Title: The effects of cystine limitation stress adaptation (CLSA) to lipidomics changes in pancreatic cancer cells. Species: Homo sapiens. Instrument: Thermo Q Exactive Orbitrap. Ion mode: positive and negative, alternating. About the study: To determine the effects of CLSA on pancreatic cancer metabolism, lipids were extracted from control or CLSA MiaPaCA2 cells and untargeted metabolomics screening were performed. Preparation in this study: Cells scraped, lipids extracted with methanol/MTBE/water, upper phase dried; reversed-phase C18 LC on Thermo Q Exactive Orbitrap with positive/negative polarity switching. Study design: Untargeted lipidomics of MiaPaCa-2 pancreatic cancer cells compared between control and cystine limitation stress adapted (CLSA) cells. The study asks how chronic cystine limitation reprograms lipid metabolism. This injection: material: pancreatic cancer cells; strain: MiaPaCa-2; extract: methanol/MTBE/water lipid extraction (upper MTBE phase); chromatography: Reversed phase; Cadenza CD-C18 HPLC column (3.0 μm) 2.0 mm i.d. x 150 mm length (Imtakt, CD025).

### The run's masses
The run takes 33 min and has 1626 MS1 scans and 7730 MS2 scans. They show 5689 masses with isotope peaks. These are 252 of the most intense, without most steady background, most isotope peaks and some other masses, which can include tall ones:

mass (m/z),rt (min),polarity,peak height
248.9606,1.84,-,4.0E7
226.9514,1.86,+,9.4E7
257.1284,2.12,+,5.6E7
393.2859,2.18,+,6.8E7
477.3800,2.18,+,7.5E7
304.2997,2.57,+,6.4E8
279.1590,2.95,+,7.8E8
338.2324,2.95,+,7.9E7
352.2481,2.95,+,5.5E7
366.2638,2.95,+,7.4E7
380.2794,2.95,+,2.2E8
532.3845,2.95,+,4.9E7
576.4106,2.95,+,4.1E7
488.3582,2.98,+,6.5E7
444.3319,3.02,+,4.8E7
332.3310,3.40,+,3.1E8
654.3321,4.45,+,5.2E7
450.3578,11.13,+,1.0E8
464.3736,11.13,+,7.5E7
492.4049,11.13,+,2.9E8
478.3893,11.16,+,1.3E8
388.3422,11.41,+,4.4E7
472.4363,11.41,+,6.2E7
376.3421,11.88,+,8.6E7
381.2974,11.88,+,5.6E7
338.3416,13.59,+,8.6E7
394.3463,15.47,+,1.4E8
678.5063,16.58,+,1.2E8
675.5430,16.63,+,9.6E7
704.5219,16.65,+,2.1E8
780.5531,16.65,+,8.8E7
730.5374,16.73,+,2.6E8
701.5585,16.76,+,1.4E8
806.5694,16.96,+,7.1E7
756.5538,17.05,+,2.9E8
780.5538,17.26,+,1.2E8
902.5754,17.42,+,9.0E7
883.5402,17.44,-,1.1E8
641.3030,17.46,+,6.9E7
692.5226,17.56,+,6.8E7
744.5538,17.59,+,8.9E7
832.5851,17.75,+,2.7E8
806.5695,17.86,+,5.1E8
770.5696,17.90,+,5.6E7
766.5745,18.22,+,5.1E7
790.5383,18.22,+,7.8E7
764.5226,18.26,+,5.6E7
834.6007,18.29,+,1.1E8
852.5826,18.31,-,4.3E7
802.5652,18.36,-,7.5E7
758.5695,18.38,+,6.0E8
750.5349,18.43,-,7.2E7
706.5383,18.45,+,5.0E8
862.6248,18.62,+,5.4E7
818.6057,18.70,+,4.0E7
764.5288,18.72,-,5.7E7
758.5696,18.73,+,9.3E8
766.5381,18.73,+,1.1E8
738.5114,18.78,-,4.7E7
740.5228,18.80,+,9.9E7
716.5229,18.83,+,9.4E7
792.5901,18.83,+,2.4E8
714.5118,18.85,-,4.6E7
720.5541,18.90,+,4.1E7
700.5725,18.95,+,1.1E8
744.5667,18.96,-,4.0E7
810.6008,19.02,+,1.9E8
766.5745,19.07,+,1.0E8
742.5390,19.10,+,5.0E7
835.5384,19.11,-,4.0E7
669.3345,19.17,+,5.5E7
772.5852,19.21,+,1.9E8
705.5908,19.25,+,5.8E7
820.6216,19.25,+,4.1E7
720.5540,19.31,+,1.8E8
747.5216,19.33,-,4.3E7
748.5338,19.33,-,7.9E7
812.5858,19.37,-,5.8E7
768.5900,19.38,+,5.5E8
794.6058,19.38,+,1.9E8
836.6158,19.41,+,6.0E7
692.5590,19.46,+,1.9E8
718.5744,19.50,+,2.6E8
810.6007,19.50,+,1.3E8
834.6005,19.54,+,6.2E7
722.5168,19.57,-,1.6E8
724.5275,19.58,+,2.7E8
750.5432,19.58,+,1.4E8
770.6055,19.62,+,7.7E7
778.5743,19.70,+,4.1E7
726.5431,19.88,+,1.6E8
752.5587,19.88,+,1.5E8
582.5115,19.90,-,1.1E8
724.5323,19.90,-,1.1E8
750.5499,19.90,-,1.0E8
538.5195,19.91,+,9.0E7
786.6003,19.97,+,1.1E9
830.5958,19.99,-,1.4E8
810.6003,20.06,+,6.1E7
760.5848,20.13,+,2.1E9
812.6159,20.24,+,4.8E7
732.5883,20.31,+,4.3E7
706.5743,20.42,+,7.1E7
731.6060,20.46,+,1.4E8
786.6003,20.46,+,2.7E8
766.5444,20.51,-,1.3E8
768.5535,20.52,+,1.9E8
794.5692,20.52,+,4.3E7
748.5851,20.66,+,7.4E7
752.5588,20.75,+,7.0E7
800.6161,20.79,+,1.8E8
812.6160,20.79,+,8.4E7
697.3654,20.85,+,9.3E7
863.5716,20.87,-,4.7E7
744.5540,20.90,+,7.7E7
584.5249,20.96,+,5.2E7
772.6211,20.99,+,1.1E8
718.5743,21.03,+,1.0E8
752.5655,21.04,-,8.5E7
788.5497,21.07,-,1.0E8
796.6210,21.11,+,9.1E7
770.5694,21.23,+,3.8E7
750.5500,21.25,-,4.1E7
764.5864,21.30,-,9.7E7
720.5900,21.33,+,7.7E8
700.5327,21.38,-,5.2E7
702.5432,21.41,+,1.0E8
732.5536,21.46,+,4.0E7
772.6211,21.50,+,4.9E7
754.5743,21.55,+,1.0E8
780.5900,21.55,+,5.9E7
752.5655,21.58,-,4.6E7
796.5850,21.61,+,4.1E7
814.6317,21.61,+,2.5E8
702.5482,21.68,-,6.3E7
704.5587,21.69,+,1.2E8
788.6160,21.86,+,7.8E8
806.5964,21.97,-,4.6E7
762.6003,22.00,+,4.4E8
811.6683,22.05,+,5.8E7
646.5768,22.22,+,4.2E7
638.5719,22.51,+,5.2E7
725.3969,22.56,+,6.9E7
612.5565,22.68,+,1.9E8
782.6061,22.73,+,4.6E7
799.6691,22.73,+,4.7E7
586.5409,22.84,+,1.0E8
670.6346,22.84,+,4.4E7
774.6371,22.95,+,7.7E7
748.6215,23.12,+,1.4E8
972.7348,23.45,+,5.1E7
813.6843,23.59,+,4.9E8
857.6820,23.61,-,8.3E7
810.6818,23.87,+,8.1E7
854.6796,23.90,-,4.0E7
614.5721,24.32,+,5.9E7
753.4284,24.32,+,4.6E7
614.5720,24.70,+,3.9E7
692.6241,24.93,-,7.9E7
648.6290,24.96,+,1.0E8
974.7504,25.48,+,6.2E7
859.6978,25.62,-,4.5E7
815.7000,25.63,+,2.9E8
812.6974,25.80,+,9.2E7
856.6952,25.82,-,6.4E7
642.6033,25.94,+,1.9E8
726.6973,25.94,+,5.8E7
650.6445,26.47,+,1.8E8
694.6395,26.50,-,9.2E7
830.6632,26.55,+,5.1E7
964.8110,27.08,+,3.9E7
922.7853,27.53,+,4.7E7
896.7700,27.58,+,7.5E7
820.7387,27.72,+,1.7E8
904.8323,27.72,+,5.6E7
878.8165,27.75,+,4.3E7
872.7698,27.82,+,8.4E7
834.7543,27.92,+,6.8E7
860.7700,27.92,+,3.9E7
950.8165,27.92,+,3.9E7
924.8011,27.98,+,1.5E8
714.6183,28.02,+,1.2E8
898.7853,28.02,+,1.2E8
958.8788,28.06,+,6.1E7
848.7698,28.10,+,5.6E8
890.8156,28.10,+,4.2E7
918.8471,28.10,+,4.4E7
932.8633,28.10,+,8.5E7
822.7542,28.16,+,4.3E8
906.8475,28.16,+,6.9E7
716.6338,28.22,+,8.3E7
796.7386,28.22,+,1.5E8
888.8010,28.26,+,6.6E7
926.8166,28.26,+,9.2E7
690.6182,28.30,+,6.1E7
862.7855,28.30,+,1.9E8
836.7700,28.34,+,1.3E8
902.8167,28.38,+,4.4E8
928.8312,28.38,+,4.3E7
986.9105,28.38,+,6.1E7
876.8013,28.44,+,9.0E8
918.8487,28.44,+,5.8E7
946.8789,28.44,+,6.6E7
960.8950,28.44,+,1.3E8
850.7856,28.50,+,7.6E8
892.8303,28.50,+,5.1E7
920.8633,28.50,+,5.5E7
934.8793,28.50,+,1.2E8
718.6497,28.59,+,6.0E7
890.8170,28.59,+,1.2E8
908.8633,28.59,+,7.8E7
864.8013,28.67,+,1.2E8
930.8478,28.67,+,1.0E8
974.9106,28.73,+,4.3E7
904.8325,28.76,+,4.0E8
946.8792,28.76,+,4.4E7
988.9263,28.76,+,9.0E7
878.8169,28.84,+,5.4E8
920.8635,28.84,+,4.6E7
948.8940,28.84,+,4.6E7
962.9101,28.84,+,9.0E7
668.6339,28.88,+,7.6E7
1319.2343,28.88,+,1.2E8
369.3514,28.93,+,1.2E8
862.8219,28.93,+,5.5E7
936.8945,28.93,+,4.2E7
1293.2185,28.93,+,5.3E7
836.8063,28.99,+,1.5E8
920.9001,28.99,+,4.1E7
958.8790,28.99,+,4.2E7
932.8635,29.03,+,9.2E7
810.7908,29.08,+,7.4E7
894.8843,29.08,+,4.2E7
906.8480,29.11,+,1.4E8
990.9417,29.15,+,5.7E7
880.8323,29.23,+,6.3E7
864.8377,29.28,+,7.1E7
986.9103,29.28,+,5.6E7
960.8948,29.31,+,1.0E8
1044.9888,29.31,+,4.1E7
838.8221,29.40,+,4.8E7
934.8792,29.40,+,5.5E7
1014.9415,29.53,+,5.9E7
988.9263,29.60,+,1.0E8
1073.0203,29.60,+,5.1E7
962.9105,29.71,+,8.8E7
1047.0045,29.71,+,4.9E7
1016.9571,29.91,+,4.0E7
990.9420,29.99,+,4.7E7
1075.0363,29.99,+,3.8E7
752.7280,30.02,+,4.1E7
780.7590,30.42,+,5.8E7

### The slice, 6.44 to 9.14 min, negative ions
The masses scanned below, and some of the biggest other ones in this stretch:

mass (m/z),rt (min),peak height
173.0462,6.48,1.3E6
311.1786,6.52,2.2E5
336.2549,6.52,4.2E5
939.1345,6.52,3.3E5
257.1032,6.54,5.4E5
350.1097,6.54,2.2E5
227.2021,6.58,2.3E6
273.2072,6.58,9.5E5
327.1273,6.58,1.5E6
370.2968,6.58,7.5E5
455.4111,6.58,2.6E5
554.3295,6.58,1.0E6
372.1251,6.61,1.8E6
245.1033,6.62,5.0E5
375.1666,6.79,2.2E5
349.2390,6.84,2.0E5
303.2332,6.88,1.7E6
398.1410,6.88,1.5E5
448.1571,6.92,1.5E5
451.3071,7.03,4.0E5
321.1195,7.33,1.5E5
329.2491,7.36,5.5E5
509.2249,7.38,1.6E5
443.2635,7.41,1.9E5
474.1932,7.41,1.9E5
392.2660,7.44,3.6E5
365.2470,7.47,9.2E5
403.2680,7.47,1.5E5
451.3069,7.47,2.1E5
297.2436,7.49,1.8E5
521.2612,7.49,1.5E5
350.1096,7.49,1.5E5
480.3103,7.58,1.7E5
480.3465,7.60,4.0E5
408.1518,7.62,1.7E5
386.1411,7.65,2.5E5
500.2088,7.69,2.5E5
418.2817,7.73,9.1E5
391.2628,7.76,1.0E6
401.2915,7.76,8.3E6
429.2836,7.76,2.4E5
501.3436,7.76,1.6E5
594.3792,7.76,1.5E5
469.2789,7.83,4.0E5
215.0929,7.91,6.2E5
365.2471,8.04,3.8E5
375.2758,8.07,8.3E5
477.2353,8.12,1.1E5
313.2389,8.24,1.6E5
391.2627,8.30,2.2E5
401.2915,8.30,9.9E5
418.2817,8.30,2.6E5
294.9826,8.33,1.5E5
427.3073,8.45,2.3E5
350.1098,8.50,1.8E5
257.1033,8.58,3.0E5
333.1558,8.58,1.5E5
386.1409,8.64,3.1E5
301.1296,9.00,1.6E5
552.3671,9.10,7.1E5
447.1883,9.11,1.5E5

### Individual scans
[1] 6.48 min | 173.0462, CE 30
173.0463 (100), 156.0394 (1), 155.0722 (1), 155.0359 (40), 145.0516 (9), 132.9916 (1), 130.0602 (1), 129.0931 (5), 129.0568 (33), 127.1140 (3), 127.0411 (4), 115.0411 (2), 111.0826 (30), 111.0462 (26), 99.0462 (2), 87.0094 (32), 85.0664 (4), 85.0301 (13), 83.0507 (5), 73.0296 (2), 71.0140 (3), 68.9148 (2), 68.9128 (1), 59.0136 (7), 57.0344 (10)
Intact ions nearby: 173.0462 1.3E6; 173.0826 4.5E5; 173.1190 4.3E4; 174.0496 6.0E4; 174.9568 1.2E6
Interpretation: Composition C7H9O5-; not identified further. Estimated probability 0.91.
Annotated peaks: m/z 173.0463 C7H9O5- precursor; m/z 155.0359 C7H7O4- loss of H2O; m/z 145.0516 C6H9O4- loss of CO; m/z 129.0568 C6H9O3- loss of CO2; m/z 127.0411 C6H7O3- loss of CH2O2; m/z 115.0411 C5H7O3- loss of C2H2O2; m/z 111.0462 C6H7O2- loss of CH2O3; m/z 99.0462 C5H7O2- loss of C2H2O3; m/z 87.0094 C3H3O3- loss of C4H6O2; m/z 85.0664 C5H9O- loss of C2O4; m/z 85.0301 C4H5O2- loss of C3H4O3; m/z 83.0507 C5H7O- loss of C2H2O4; m/z 73.0296 C3H5O2-; m/z 71.0140 C3H3O2-; m/z 59.0136 C2H3O2-; m/z 57.0344 C3H5O-

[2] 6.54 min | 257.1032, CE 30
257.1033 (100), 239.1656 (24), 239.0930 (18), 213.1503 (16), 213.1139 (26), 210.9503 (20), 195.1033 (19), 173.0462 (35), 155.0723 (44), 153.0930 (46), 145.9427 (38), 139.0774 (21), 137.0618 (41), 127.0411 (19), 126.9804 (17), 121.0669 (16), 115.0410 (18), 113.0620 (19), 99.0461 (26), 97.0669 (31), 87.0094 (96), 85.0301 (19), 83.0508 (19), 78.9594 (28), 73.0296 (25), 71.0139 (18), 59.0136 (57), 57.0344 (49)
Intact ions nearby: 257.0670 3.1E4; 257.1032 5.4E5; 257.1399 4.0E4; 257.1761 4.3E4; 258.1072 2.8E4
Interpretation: Ion formula probably C12H17O6-. This spectrum alone may not be enough to confirm it. Estimated probability 0.84.
Annotated peaks: m/z 257.1033 C12H17O6- precursor; m/z 239.0930 C12H15O5- loss of H2O; m/z 213.1139 C11H17O4- loss of CO2; m/z 195.1033 C11H15O3- loss of CH2O3; m/z 173.0462 C7H9O5- loss of C5H8O; m/z 155.0723 C8H11O3-; m/z 153.0930 C9H13O2-; m/z 139.0774 C8H11O2-; m/z 137.0618 C8H9O2-; m/z 127.0411 C6H7O3-; m/z 121.0669 C8H9O-; m/z 115.0410 C5H7O3-; m/z 99.0461 C5H7O2-; m/z 97.0669 C6H9O-; m/z 87.0094 C3H3O3-; m/z 85.0301 C4H5O2-; m/z 83.0508 C5H7O-; m/z 73.0296 C3H5O2-; m/z 71.0139 C3H3O2-; m/z 59.0136 C2H3O2-; m/z 57.0344 C3H5O-

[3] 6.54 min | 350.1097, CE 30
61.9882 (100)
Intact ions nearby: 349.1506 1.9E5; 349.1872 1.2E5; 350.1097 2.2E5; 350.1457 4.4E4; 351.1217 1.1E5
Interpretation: Formula only (level 4): ion C13H20NO10-; adduct uncertain.

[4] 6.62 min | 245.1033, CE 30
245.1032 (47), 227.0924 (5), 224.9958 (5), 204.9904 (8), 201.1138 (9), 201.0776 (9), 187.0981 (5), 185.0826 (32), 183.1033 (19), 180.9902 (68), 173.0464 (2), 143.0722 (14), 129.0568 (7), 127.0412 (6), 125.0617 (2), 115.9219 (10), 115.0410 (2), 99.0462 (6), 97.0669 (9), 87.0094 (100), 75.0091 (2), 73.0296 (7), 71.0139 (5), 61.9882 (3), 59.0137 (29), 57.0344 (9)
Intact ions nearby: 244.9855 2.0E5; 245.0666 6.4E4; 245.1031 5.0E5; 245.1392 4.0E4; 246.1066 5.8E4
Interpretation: Composition C11H17O6-; not identified further. Estimated probability 1.00.
Annotated peaks: m/z 245.1032 C11H17O6- precursor; m/z 227.0924 C11H15O5- loss of H2O; m/z 201.1138 C10H17O4- loss of CO2; m/z 201.0776 C9H13O5- loss of C2H4O; m/z 187.0981 C9H15O4- loss of C2H2O2; m/z 185.0826 C9H13O4- loss of C2H4O2; m/z 183.1033 C10H15O3- loss of CH2O3; m/z 143.0722 C7H11O3-; m/z 129.0568 C6H9O3-; m/z 99.0462 C5H7O2-; m/z 97.0669 C6H9O-; m/z 87.0094 C3H3O3-; m/z 73.0296 C3H5O2-; m/z 71.0139 C3H3O2-; m/z 59.0137 C2H3O2-; m/z 57.0344 C3H5O-

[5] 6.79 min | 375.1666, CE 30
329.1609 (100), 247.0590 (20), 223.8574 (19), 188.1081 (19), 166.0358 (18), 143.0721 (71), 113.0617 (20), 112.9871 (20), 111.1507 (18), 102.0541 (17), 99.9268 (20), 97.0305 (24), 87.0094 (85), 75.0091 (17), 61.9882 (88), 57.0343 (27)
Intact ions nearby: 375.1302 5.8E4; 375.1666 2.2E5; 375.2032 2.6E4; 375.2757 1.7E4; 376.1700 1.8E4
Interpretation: Precursor loses CH2O2 to 329.1609. Low-mass fragments fit 143.0721 C7H11O3-, 87.0094 C3H3O3-, 75.0091 C2H3O3-, 57.0343 C3H5O-. Candidate ion formulas, none certain: C18H23N4O5- 0.12.

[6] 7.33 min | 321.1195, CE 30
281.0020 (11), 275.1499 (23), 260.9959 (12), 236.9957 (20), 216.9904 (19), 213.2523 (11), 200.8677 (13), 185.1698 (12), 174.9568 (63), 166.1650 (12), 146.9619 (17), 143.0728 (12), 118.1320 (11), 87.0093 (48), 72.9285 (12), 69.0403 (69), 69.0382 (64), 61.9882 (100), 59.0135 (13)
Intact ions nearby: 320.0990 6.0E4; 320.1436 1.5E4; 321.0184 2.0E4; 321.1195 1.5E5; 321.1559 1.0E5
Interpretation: Ion formula probably C13H21O9-. Another ion of the same compound would help confirm this. Much of the strong signal is not assigned to this ion.

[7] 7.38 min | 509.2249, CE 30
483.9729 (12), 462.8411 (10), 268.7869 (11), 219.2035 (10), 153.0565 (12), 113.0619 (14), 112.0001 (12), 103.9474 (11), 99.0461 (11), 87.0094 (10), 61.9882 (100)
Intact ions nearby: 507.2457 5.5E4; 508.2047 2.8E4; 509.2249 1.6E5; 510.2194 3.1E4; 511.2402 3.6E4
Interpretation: Low-mass fragments fit 153.0565 C8H9O3-, 87.0094 C3H3O3-.

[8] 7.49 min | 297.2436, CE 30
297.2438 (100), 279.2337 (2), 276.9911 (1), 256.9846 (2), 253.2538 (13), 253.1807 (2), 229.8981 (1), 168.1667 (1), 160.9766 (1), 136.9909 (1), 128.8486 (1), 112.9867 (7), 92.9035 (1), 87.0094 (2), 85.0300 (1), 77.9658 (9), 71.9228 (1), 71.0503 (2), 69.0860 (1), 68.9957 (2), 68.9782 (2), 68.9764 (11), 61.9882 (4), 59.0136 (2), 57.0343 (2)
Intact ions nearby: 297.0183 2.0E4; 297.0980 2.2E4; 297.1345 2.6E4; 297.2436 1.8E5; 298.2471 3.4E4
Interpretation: Composition C18H33O3-; not identified further.

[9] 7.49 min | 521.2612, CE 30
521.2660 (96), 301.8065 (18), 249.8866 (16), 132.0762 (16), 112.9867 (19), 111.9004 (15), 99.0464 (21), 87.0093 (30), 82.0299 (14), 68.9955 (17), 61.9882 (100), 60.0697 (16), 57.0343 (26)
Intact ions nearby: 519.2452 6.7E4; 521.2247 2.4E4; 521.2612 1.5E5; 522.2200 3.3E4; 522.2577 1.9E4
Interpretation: Low-mass fragments fit 87.0093 C3H3O3-, 82.0299 C4H4NO-, 57.0343 C3H5O-.

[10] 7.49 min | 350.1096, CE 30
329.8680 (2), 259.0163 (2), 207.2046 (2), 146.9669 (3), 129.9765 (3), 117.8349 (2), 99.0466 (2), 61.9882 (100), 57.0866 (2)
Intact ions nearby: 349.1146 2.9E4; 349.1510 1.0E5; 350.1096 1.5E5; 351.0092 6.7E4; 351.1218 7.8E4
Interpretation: Candidate ion formulas, none certain: C13H20NO10- 0.69.

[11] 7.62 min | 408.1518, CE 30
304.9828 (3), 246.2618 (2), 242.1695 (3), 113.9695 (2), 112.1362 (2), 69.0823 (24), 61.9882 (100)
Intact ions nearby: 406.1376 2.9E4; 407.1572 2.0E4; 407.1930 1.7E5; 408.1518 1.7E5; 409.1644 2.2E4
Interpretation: Candidate ion formulas, none certain: C16H26NO11- 0.50.

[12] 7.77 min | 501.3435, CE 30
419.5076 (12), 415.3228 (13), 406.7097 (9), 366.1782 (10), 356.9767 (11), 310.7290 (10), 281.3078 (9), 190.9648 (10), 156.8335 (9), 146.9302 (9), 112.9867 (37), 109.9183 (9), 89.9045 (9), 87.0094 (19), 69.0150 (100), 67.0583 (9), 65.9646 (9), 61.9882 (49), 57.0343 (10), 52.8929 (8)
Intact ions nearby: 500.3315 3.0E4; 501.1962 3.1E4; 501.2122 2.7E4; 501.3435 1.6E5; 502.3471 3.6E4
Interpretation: Low-mass fragments fit 87.0094 C3H3O3-, 57.0343 C3H5O-.

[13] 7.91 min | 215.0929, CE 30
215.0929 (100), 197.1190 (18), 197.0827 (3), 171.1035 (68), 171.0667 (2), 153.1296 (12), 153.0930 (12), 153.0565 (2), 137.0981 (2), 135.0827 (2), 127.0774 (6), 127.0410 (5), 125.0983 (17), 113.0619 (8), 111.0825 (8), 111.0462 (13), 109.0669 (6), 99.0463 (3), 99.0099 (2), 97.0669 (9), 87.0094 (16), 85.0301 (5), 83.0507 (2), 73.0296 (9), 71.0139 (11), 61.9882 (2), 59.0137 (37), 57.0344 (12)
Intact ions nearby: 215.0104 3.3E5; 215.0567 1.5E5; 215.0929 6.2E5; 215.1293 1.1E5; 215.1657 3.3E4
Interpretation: Ion formula probably C10H15O5-. Estimated probability 0.84. The spectrum may be mixed.
Annotated peaks: m/z 215.0929 C10H15O5- precursor; m/z 171.1035 C9H15O3- loss of CO2; m/z 153.0930 C9H13O2- loss of CH2O3; m/z 127.0774 C7H11O2- loss of C3H4O3; m/z 127.0410 C6H7O3- loss of C4H8O2; m/z 125.0983 C8H13O- loss of C2H2O4; m/z 111.0825 C7H11O-; m/z 111.0462 C6H7O2-; m/z 109.0669 C7H9O-; m/z 97.0669 C6H9O-; m/z 87.0094 C3H3O3-; m/z 85.0301 C4H5O2-; m/z 73.0296 C3H5O2-; m/z 71.0139 C3H3O2-; m/z 59.0137 C2H3O2-; m/z 57.0344 C3H5O-

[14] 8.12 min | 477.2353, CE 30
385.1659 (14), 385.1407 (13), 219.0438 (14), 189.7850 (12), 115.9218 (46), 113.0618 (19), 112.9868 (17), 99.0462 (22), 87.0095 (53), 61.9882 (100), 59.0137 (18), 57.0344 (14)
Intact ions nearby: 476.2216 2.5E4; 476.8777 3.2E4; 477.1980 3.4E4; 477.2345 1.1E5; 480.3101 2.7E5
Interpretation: Low-mass fragments fit 87.0095 C3H3O3-, 59.0137 C2H3O2-, 57.0344 C3H5O-.

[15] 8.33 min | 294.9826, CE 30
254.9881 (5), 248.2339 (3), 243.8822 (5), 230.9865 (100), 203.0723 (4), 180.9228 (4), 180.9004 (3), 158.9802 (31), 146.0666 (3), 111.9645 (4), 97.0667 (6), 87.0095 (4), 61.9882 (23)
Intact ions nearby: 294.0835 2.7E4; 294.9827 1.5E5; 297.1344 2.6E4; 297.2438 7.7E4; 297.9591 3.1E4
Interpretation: Reads as inorganic or metal-containing ion. Estimated probability 0.80.

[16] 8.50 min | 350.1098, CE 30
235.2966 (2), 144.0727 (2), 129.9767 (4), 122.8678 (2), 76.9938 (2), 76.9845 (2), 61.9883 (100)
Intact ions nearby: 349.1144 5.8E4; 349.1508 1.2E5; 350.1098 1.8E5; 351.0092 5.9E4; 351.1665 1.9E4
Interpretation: Candidate ion formulas, none certain: C13H20NO10- 0.53.

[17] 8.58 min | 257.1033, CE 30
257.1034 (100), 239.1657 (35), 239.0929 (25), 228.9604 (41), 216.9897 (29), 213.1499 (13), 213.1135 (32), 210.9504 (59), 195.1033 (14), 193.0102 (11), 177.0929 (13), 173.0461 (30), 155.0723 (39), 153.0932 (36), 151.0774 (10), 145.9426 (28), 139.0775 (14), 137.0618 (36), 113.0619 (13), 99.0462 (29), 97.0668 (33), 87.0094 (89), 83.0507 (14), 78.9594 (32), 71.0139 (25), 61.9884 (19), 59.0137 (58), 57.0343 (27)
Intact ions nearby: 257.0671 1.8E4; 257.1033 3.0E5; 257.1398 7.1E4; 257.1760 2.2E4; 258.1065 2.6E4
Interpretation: Ion formula probably C12H17O6-. Another ion of the same compound would help confirm this. Estimated probability 0.85.
Annotated peaks: m/z 257.1034 C12H17O6- precursor; m/z 239.0929 C12H15O5- loss of H2O; m/z 213.1135 C11H17O4- loss of CO2; m/z 195.1033 C11H15O3- loss of CH2O3; m/z 177.0929 C11H13O2- loss of CH4O4; m/z 173.0461 C7H9O5- loss of C5H8O; m/z 155.0723 C8H11O3-; m/z 153.0932 C9H13O2-; m/z 151.0774 C9H11O2-; m/z 139.0775 C8H11O2-; m/z 137.0618 C8H9O2-; m/z 99.0462 C5H7O2-; m/z 97.0668 C6H9O-; m/z 87.0094 C3H3O3-; m/z 83.0507 C5H7O-; m/z 71.0139 C3H3O2-; m/z 59.0137 C2H3O2-; m/z 57.0343 C3H5O-

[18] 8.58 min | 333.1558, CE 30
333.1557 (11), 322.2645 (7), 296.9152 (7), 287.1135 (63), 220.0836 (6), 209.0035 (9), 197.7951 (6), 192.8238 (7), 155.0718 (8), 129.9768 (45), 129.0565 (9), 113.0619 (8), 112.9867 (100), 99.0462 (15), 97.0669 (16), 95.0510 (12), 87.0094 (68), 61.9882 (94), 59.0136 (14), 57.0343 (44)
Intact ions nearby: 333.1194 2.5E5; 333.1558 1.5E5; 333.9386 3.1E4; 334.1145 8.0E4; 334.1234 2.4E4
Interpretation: Ion formula probably C15H25O8-. This spectrum alone may not be enough to confirm it. The spectrum may be mixed.

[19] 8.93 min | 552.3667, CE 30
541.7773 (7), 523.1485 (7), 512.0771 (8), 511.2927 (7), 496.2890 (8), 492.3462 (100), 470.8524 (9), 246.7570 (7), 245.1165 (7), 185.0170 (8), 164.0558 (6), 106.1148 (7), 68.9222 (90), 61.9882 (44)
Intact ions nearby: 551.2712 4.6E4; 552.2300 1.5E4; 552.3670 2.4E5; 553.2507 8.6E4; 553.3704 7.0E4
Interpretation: Ion formula probably C27H55NO8P-. Estimated probability 0.75.
Annotated peaks: m/z 492.3462 C25H51NO6P- loss of C2H4O2; m/z 245.1165 C8H22O6P-; m/z 164.0558 C5H10NO5-

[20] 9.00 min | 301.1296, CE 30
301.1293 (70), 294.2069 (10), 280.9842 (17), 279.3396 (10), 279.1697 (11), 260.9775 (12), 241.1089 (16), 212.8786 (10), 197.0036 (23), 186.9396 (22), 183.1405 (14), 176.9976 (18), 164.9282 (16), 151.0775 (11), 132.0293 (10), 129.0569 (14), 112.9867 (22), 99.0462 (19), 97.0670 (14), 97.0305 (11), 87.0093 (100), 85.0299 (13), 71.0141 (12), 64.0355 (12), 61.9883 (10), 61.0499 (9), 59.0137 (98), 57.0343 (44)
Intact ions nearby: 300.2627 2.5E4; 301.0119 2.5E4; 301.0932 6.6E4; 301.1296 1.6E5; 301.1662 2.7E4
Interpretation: Ion formula probably C14H21O7-. Estimated probability 0.77.
Annotated peaks: m/z 301.1293 C14H21O7- precursor; m/z 241.1089 C12H17O5- loss of C2H4O2; m/z 151.0775 C9H11O2-; m/z 99.0462 C5H7O2-; m/z 97.0305 C5H5O2-; m/z 87.0093 C3H3O3-; m/z 85.0299 C4H5O2-; m/z 71.0141 C3H3O2-; m/z 59.0137 C2H3O2-; m/z 57.0343 C3H5O-

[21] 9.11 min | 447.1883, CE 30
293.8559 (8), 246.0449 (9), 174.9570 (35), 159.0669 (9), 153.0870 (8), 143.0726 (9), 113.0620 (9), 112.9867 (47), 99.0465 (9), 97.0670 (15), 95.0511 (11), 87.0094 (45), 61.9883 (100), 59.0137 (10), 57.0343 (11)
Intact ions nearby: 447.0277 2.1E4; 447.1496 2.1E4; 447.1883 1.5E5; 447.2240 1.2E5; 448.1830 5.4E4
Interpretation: Low-mass fragments fit 87.0094 C3H3O3-, 59.0137 C2H3O2-, 57.0343 C3H5O-. The spectrum may be mixed.

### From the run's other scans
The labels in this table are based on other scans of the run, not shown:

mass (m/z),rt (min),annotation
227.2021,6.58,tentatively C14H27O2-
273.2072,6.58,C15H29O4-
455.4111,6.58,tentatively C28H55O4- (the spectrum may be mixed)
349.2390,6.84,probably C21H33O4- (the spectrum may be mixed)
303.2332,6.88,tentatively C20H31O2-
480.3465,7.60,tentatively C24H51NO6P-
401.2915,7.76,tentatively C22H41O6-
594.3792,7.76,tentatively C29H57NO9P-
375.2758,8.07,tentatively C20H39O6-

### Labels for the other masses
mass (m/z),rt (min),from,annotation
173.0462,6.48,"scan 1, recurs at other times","C7H9O5- (perhaps background, or a peak's tail)"
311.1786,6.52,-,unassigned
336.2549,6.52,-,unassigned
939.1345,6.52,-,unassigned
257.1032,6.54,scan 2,tentatively C12H17O6-
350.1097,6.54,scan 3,C13H20NO10-
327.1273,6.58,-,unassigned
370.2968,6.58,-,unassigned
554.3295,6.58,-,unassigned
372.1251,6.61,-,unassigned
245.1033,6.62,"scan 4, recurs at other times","C11H17O6- (perhaps background, or a peak's tail)"
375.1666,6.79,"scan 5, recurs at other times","unassigned (perhaps background, or a peak's tail)"
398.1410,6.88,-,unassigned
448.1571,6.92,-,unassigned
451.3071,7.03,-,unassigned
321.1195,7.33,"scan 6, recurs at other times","tentatively C13H21O9- (the spectrum may be mixed) (perhaps background, or a peak's tail)"
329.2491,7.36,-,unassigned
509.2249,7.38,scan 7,unassigned
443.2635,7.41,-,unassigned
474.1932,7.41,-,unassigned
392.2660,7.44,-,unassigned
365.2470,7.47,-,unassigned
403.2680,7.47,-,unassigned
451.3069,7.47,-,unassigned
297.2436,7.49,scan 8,probably C18H33O3-
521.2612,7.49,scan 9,unassigned
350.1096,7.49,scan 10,unassigned
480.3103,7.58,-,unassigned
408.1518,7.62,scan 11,unassigned
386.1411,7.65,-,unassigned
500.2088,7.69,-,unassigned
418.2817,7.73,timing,probably [M+NO3]- of the molecule that gives 401.2915 (tentatively C21H40O4)
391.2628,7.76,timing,probably [M+Cl]- of the molecule that gives 401.2915 (tentatively C21H40O4)
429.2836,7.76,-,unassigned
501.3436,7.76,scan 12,unassigned
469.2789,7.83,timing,probably [M+HCOO+HCOONa]- of the molecule that gives 401.2915 (tentatively C21H40O4)
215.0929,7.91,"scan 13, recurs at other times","tentatively C10H15O5- (the spectrum may be mixed) (perhaps background, or a peak's tail)"
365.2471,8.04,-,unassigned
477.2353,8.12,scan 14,unassigned
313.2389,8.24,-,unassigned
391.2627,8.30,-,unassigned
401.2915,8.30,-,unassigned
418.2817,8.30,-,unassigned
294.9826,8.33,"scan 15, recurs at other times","probably an inorganic or metal-containing ion (perhaps background, or a peak's tail)"
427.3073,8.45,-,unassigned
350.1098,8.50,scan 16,unassigned
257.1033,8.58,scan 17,tentatively C12H17O6-
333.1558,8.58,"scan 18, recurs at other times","tentatively C15H25O8- (the spectrum may be mixed) (perhaps background, or a peak's tail)"
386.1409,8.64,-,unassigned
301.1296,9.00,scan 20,tentatively C14H21O7-
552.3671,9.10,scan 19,tentatively C27H55NO8P-
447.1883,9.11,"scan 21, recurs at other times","unassigned (perhaps background, or a peak's tail)"

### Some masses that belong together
- At 7.76 min, 4 masses probably come from one molecule, C21H40O4: 401.2915 [M+HCOO]-, 391.2628 [M+Cl]-, 418.2817 [M+NO3]- and 469.2789 [M+HCOO+HCOONa]-.